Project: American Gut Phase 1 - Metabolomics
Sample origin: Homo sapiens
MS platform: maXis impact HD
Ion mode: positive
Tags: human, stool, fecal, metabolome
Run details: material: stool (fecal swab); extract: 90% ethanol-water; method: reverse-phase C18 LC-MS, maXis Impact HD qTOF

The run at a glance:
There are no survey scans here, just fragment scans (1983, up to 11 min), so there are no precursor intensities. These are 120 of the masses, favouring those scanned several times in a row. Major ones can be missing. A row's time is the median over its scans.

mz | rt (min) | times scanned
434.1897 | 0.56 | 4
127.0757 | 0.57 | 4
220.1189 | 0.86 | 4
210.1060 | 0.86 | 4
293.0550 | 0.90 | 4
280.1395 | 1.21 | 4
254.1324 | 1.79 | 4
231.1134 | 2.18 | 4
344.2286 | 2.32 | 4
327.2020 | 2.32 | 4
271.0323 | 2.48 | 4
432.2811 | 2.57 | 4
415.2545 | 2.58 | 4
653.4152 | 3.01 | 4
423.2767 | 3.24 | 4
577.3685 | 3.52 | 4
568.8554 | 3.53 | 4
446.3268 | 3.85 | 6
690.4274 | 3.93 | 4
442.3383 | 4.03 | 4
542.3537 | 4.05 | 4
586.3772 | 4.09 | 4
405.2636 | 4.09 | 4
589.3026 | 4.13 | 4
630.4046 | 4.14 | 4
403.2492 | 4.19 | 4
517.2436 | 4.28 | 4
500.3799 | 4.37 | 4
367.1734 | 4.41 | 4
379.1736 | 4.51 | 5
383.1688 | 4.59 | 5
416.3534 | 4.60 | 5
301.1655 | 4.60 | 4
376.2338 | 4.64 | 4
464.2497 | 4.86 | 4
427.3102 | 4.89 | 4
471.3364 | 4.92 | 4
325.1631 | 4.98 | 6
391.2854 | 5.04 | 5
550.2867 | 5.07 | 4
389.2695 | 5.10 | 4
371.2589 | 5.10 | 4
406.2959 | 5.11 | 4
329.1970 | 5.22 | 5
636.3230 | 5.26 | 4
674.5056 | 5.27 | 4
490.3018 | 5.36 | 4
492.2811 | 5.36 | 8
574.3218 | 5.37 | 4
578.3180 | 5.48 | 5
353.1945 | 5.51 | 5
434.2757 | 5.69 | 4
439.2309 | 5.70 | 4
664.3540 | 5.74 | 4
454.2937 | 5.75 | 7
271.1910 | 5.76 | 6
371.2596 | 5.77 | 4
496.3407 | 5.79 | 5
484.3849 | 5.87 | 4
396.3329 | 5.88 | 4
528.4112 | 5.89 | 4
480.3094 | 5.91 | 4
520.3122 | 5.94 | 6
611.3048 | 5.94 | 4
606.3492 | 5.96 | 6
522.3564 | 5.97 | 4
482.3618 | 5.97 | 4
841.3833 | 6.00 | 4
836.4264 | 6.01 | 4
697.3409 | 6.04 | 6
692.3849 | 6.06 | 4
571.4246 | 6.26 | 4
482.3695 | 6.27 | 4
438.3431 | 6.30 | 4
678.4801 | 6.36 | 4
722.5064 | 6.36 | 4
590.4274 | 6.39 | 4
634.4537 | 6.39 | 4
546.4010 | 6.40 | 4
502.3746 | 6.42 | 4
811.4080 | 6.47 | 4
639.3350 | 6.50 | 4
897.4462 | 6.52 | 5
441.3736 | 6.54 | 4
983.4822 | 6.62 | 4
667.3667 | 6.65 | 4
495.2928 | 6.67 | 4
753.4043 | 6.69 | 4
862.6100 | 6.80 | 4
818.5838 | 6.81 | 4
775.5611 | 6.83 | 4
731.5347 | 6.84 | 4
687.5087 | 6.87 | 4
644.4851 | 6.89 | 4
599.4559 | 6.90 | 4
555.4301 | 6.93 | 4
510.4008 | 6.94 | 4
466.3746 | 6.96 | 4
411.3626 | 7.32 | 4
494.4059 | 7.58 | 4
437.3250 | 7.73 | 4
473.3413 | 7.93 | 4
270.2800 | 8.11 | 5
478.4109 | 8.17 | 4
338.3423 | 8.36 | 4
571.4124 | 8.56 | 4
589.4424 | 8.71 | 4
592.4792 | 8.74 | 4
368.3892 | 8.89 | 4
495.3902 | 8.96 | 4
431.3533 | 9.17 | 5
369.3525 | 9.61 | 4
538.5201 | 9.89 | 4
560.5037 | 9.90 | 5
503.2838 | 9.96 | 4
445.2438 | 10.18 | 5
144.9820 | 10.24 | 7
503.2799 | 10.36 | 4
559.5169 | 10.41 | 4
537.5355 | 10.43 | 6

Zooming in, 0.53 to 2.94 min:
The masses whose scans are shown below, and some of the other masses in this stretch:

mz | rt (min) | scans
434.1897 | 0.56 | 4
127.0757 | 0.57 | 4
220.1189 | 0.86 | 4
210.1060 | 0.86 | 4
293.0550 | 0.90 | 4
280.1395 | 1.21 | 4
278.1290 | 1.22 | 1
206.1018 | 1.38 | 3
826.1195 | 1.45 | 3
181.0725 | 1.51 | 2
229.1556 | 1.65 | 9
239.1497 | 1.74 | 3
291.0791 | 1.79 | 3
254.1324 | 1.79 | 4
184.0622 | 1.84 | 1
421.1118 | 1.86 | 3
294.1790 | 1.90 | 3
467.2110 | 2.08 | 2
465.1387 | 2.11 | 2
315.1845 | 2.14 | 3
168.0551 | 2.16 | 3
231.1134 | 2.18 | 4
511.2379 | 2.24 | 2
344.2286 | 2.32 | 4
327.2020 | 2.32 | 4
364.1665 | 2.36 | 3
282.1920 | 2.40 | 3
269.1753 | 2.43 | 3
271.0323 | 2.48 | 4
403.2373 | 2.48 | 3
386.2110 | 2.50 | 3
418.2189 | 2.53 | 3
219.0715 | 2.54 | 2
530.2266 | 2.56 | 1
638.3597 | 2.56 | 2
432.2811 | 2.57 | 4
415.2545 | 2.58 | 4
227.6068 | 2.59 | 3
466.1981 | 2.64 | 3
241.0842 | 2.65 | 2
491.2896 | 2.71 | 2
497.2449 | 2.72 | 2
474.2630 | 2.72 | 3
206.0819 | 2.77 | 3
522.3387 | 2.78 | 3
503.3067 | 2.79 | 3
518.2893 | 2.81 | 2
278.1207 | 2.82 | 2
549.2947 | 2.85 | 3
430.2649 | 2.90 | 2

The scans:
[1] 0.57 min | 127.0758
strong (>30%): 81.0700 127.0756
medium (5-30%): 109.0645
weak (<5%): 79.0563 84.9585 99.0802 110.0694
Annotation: Ion C7H11O2+, likely [M+H]+ of C7H10O2; structure open.
Candidates for C7H10O2 [M+H]+, with the chance of each: CC1CC(C)C(=O)C1=O, p=0.30; 1-Cyclohexene-1-carboxylic acid, O=C(O)C1=CCCCC1, p=0.11; 3,4-Dimethyl-1,2-cyclopentanedione, CC1CC(=O)C(=O)C1C, p=0.05; 3-Methyl-1,2-cyclohexanedione, CC1CCCC(=O)C1=O, p=0.05; 3,3-dimethylcyclopentane-1,2-dione, CC1(C)CCC(=O)C1=O, p=0.03; none of these, p=0.46

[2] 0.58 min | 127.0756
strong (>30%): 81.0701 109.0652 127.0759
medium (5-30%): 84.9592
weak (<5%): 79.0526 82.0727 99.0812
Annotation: Ion C7H11O2+, likely [M+H]+ of C7H10O2; structure open.
Candidates for C7H10O2 [M+H]+, with the chance of each: CC1CC(C)C(=O)C1=O, p=0.30; 1-Cyclohexene-1-carboxylic acid, O=C(O)C1=CCCCC1, p=0.11; 3,4-Dimethyl-1,2-cyclopentanedione, CC1CC(=O)C(=O)C1C, p=0.05; 3-Methyl-1,2-cyclohexanedione, CC1CCCC(=O)C1=O, p=0.05; 3,3-dimethylcyclopentane-1,2-dione, CC1(C)CCC(=O)C1=O, p=0.03; none of these, p=0.46

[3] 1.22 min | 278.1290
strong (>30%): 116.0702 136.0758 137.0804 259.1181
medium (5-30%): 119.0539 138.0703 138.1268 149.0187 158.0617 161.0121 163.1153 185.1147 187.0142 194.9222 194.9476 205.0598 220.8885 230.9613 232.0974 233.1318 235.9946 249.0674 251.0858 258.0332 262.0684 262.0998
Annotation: By mass alone: 138.1268 C9H16N+, 136.0758 C8H10NO+. Formula: undetermined. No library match.

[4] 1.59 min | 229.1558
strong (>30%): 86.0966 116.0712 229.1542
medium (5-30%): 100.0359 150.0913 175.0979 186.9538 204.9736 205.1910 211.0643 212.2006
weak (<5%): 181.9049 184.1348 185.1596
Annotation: Ion C11H21N2O3+, likely [M+H]+ of C11H20N2O3; structure open. Likely class: Carboxylic acids and derivatives.
Candidates for C11H20N2O3 [M+H]+, with the chance of each: Leucylproline, CC(C)CC(N)C(=O)N1CCCC1C(=O)O, p=0.34; H-Ile-Pro-OH, CCC(C)C(N)C(=O)N1CCCC1C(=O)O, p=0.15; none of these, p=0.51

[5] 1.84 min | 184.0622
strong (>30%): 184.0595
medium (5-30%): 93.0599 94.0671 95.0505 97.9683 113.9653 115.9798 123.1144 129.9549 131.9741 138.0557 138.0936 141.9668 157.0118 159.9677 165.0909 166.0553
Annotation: Mass differences fit CH2O2 to 138.0557. By mass alone: 138.0557 C7H8NO2+. Formula: undetermined. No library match.

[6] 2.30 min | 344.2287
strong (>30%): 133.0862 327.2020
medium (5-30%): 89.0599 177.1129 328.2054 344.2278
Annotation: [M+NH4]+ of C14H30O8: heptaethylene glycol, OCCOCCOCCOCCOCCOCCOCCO. Likely class: Organooxygen compounds.
Candidates for C14H30O8 [M+NH4]+, with the chance of each: heptaethylene glycol, OCCOCCOCCOCCOCCOCCOCCO, p=0.97; none of these, p=0.03

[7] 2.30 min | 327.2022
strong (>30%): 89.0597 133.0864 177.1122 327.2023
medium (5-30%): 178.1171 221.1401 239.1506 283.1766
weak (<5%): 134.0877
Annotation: Elutes with scan 6, and together they fit one molecule, C14H30O8, as [M+NH4]+ there and [M+H]+ here. [M+H]+ of C14H30O8: heptaethylene glycol, OCCOCCOCCOCCOCCOCCOCCO. Likely class: Organooxygen compounds.
Candidates for C14H30O8 [M+H]+, with the chance of each: heptaethylene glycol, OCCOCCOCCOCCOCCOCCOCCO, p=0.96; none of these, p=0.04

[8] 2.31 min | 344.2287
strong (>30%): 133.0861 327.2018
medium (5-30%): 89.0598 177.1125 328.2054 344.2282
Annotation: [M+NH4]+ of C14H30O8: heptaethylene glycol, OCCOCCOCCOCCOCCOCCOCCO. Likely class: Organooxygen compounds.
Candidates for C14H30O8 [M+NH4]+, with the chance of each: heptaethylene glycol, OCCOCCOCCOCCOCCOCCOCCO, p=0.97; none of these, p=0.03

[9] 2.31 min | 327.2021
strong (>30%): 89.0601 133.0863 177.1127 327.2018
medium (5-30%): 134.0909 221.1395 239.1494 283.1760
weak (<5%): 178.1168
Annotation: Elutes with scan 6, and together they fit one molecule, C14H30O8, as [M+NH4]+ there and [M+H]+ here. That would make the ion C14H31O8+.

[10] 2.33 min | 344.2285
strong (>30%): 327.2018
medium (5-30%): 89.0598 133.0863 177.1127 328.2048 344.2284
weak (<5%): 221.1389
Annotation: [M+NH4]+ of C14H30O8: heptaethylene glycol, OCCOCCOCCOCCOCCOCCOCCO. Likely class: Organooxygen compounds.
Candidates for C14H30O8 [M+NH4]+, with the chance of each: heptaethylene glycol, OCCOCCOCCOCCOCCOCCOCCO, p=0.97; none of these, p=0.03

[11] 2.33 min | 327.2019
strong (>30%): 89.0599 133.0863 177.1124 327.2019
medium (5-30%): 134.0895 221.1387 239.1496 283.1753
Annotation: Appears at about the same time as scan 6, and the two masses fit one molecule, C14H30O8, as [M+NH4]+ there and [M+H]+ here. The ion is then C14H31O8+.

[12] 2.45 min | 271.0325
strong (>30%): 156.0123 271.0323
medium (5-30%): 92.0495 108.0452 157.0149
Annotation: Level 2: sulfamethizole | C9H10N4O2S2 | [M+H]+ | Cc1nnc(NS(=O)(=O)c2ccc(N)cc2)s1. Compound class: Benzenoids / Benzene and substituted derivatives.

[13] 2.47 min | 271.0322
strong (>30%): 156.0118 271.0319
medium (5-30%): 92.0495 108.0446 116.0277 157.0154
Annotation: [M+H]+, C9H10N4O2S2, Cc1nnc(NS(=O)(=O)c2ccc(N)cc2)s1, sulfamethizole [level 2]. Belongs to Benzenoids > Benzene and substituted derivatives.

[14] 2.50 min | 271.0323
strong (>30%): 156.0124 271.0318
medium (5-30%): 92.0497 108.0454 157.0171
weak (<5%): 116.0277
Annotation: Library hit: sulfamethizole; C9H10N4O2S2; [M+H]+; Cc1nnc(NS(=O)(=O)c2ccc(N)cc2)s1.

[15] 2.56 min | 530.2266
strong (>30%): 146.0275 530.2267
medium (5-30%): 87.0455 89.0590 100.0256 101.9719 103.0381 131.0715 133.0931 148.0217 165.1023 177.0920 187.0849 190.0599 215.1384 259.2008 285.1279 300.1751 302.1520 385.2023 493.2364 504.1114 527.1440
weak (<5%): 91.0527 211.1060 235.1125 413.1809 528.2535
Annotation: By mass alone: 103.0381 C4H7O3+, 89.0590 C4H9O2+. Formula: undetermined. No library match.

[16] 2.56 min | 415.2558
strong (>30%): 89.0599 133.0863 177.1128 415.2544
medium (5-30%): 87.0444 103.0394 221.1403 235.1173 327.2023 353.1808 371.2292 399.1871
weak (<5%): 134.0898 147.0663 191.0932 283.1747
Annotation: C18H38O10, [M+H]+: Nonaethylene glycol or an isomer (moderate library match). OCCOCCOCCOCCOCCOCCOCCOCCOCCO

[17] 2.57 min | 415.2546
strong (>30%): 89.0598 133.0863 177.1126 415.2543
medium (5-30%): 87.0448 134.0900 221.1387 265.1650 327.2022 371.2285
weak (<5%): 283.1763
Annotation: C18H38O10, seen as [M+H]+. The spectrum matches Nonaethylene glycol, OCCOCCOCCOCCOCCOCCOCCOCCOCCO (MSI level 2). (Organic oxygen compounds / Organooxygen compounds)

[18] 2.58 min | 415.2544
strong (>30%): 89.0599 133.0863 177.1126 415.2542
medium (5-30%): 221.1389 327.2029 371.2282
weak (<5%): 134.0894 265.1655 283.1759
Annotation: C18H38O10, seen as [M+H]+. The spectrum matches Nonaethylene glycol, OCCOCCOCCOCCOCCOCCOCCOCCOCCO (MSI level 2). Compound class: Organic oxygen compounds > Organooxygen compounds.

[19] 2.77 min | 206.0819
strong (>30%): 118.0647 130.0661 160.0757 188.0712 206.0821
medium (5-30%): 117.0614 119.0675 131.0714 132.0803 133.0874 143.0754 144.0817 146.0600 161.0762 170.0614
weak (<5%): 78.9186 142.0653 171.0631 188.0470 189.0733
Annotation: Level 2: Indolelactic acid | C11H11NO3 | [M+H]+ | O=C(O)C(O)Cc1c[nH]c2ccccc12. (Organoheterocyclic compounds / Indoles and derivatives)

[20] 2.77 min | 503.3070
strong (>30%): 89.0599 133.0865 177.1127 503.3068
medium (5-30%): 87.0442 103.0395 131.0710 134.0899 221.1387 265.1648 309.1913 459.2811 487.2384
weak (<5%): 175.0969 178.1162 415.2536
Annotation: Tentative: undecaethylene glycol (C22H46O12, [M+H]+), OCCOCCOCCOCCOCCOCCOCCOCCOCCOCCOCCO, or a close isomer.

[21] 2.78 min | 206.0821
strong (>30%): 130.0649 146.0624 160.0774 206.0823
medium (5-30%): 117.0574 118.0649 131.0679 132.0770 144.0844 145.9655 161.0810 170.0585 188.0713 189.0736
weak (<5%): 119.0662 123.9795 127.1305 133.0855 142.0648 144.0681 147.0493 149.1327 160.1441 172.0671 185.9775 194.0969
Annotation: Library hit: Indolelactic acid; C11H11NO3; [M+H]+; O=C(O)C(O)Cc1c[nH]c2ccccc12.

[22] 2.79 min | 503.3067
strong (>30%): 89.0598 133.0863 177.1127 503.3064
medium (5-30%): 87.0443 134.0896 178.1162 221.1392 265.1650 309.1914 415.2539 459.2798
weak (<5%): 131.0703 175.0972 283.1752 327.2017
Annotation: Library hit: undecaethylene glycol; C22H46O12; [M+H]+; OCCOCCOCCOCCOCCOCCOCCOCCOCCOCCOCCO. Belongs to Organic oxygen compounds > Organooxygen compounds.

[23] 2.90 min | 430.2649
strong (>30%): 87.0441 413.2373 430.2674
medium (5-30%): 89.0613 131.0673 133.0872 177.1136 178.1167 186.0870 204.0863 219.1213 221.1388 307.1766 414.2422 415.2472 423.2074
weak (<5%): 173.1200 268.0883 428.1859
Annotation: Ion C18H40NO10+, likely [M+NH4]+ of C18H36O10; structure open.
Candidates for C18H36O10 [M+NH4]+, with the chance of each: CC(=O)OCCOCCOCCOCCOCCOCCOCCOCCO (in silico), p=0.20; none of these, p=0.80

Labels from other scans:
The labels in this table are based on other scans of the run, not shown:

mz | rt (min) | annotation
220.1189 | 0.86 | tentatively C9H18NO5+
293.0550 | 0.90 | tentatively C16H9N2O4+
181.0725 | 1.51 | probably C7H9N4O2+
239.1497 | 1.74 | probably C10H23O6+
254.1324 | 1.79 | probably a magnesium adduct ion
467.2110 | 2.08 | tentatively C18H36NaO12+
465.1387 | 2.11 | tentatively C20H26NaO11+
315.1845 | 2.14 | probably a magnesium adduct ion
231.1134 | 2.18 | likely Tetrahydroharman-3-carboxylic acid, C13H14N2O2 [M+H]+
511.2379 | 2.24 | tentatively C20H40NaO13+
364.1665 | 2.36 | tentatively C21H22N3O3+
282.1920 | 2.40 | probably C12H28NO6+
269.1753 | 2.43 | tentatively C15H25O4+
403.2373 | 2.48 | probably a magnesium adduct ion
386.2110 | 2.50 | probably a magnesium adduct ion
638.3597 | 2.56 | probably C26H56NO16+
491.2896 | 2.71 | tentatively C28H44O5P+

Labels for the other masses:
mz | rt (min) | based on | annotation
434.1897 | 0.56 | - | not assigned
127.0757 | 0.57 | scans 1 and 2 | probably C7H10O2 [M+H]+
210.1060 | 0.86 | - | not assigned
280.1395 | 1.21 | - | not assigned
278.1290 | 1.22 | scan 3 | not assigned
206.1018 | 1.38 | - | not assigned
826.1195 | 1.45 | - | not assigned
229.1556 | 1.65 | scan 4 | probably C11H20N2O3 [M+H]+
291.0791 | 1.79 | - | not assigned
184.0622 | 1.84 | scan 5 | not assigned
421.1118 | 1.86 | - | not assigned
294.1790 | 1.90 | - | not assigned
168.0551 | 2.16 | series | likely an ethoxylated polymer, in a series 44.026 Da apart in neutral mass
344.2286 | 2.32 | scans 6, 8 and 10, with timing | probably [M+NH4]+ of the molecule that gives 327.2020 (heptaethylene glycol), usually a lab contaminant
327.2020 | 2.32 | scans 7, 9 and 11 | heptaethylene glycol, C14H30O8 [M+H]+, usually a lab contaminant
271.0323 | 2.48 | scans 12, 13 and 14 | putatively sulfamethizole, C9H10N4O2S2 [M+H]+, often an added standard
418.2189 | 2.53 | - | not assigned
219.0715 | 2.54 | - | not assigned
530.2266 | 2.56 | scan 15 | not assigned
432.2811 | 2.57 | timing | probably [M+NH4]+ of the molecule that gives 415.2545 (putatively Nonaethylene glycol), usually a lab contaminant
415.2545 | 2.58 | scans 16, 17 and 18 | putatively Nonaethylene glycol, C18H38O10 [M+H]+, usually a lab contaminant
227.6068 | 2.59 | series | likely an ethoxylated polymer, in a series 44.026 Da apart in neutral mass
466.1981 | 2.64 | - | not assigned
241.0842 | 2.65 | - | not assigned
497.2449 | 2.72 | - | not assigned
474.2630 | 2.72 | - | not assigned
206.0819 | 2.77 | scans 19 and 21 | putatively Indolelactic acid, C11H11NO3 [M+H]+
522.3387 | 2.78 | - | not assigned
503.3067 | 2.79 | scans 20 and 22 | putatively undecaethylene glycol, C22H46O12 [M+H]+, usually a lab contaminant
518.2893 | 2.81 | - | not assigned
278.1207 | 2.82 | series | likely an ethoxylated polymer, in a series 44.026 Da apart in neutral mass
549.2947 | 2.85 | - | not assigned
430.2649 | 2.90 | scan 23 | probably C18H36O10 [M+NH4]+, in a PEG-type series, so probably a contaminant

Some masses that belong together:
- At 2.32 min, 2 masses probably come from one molecule, heptaethylene glycol (C14H30O8), usually a lab contaminant: 327.2020 [M+H]+ and 344.2286 [M+NH4]+.
- At 2.58 min, 2 masses probably come from one molecule, putatively Nonaethylene glycol (C18H38O10), usually a lab contaminant: 415.2545 [M+H]+ and 432.2811 [M+NH4]+.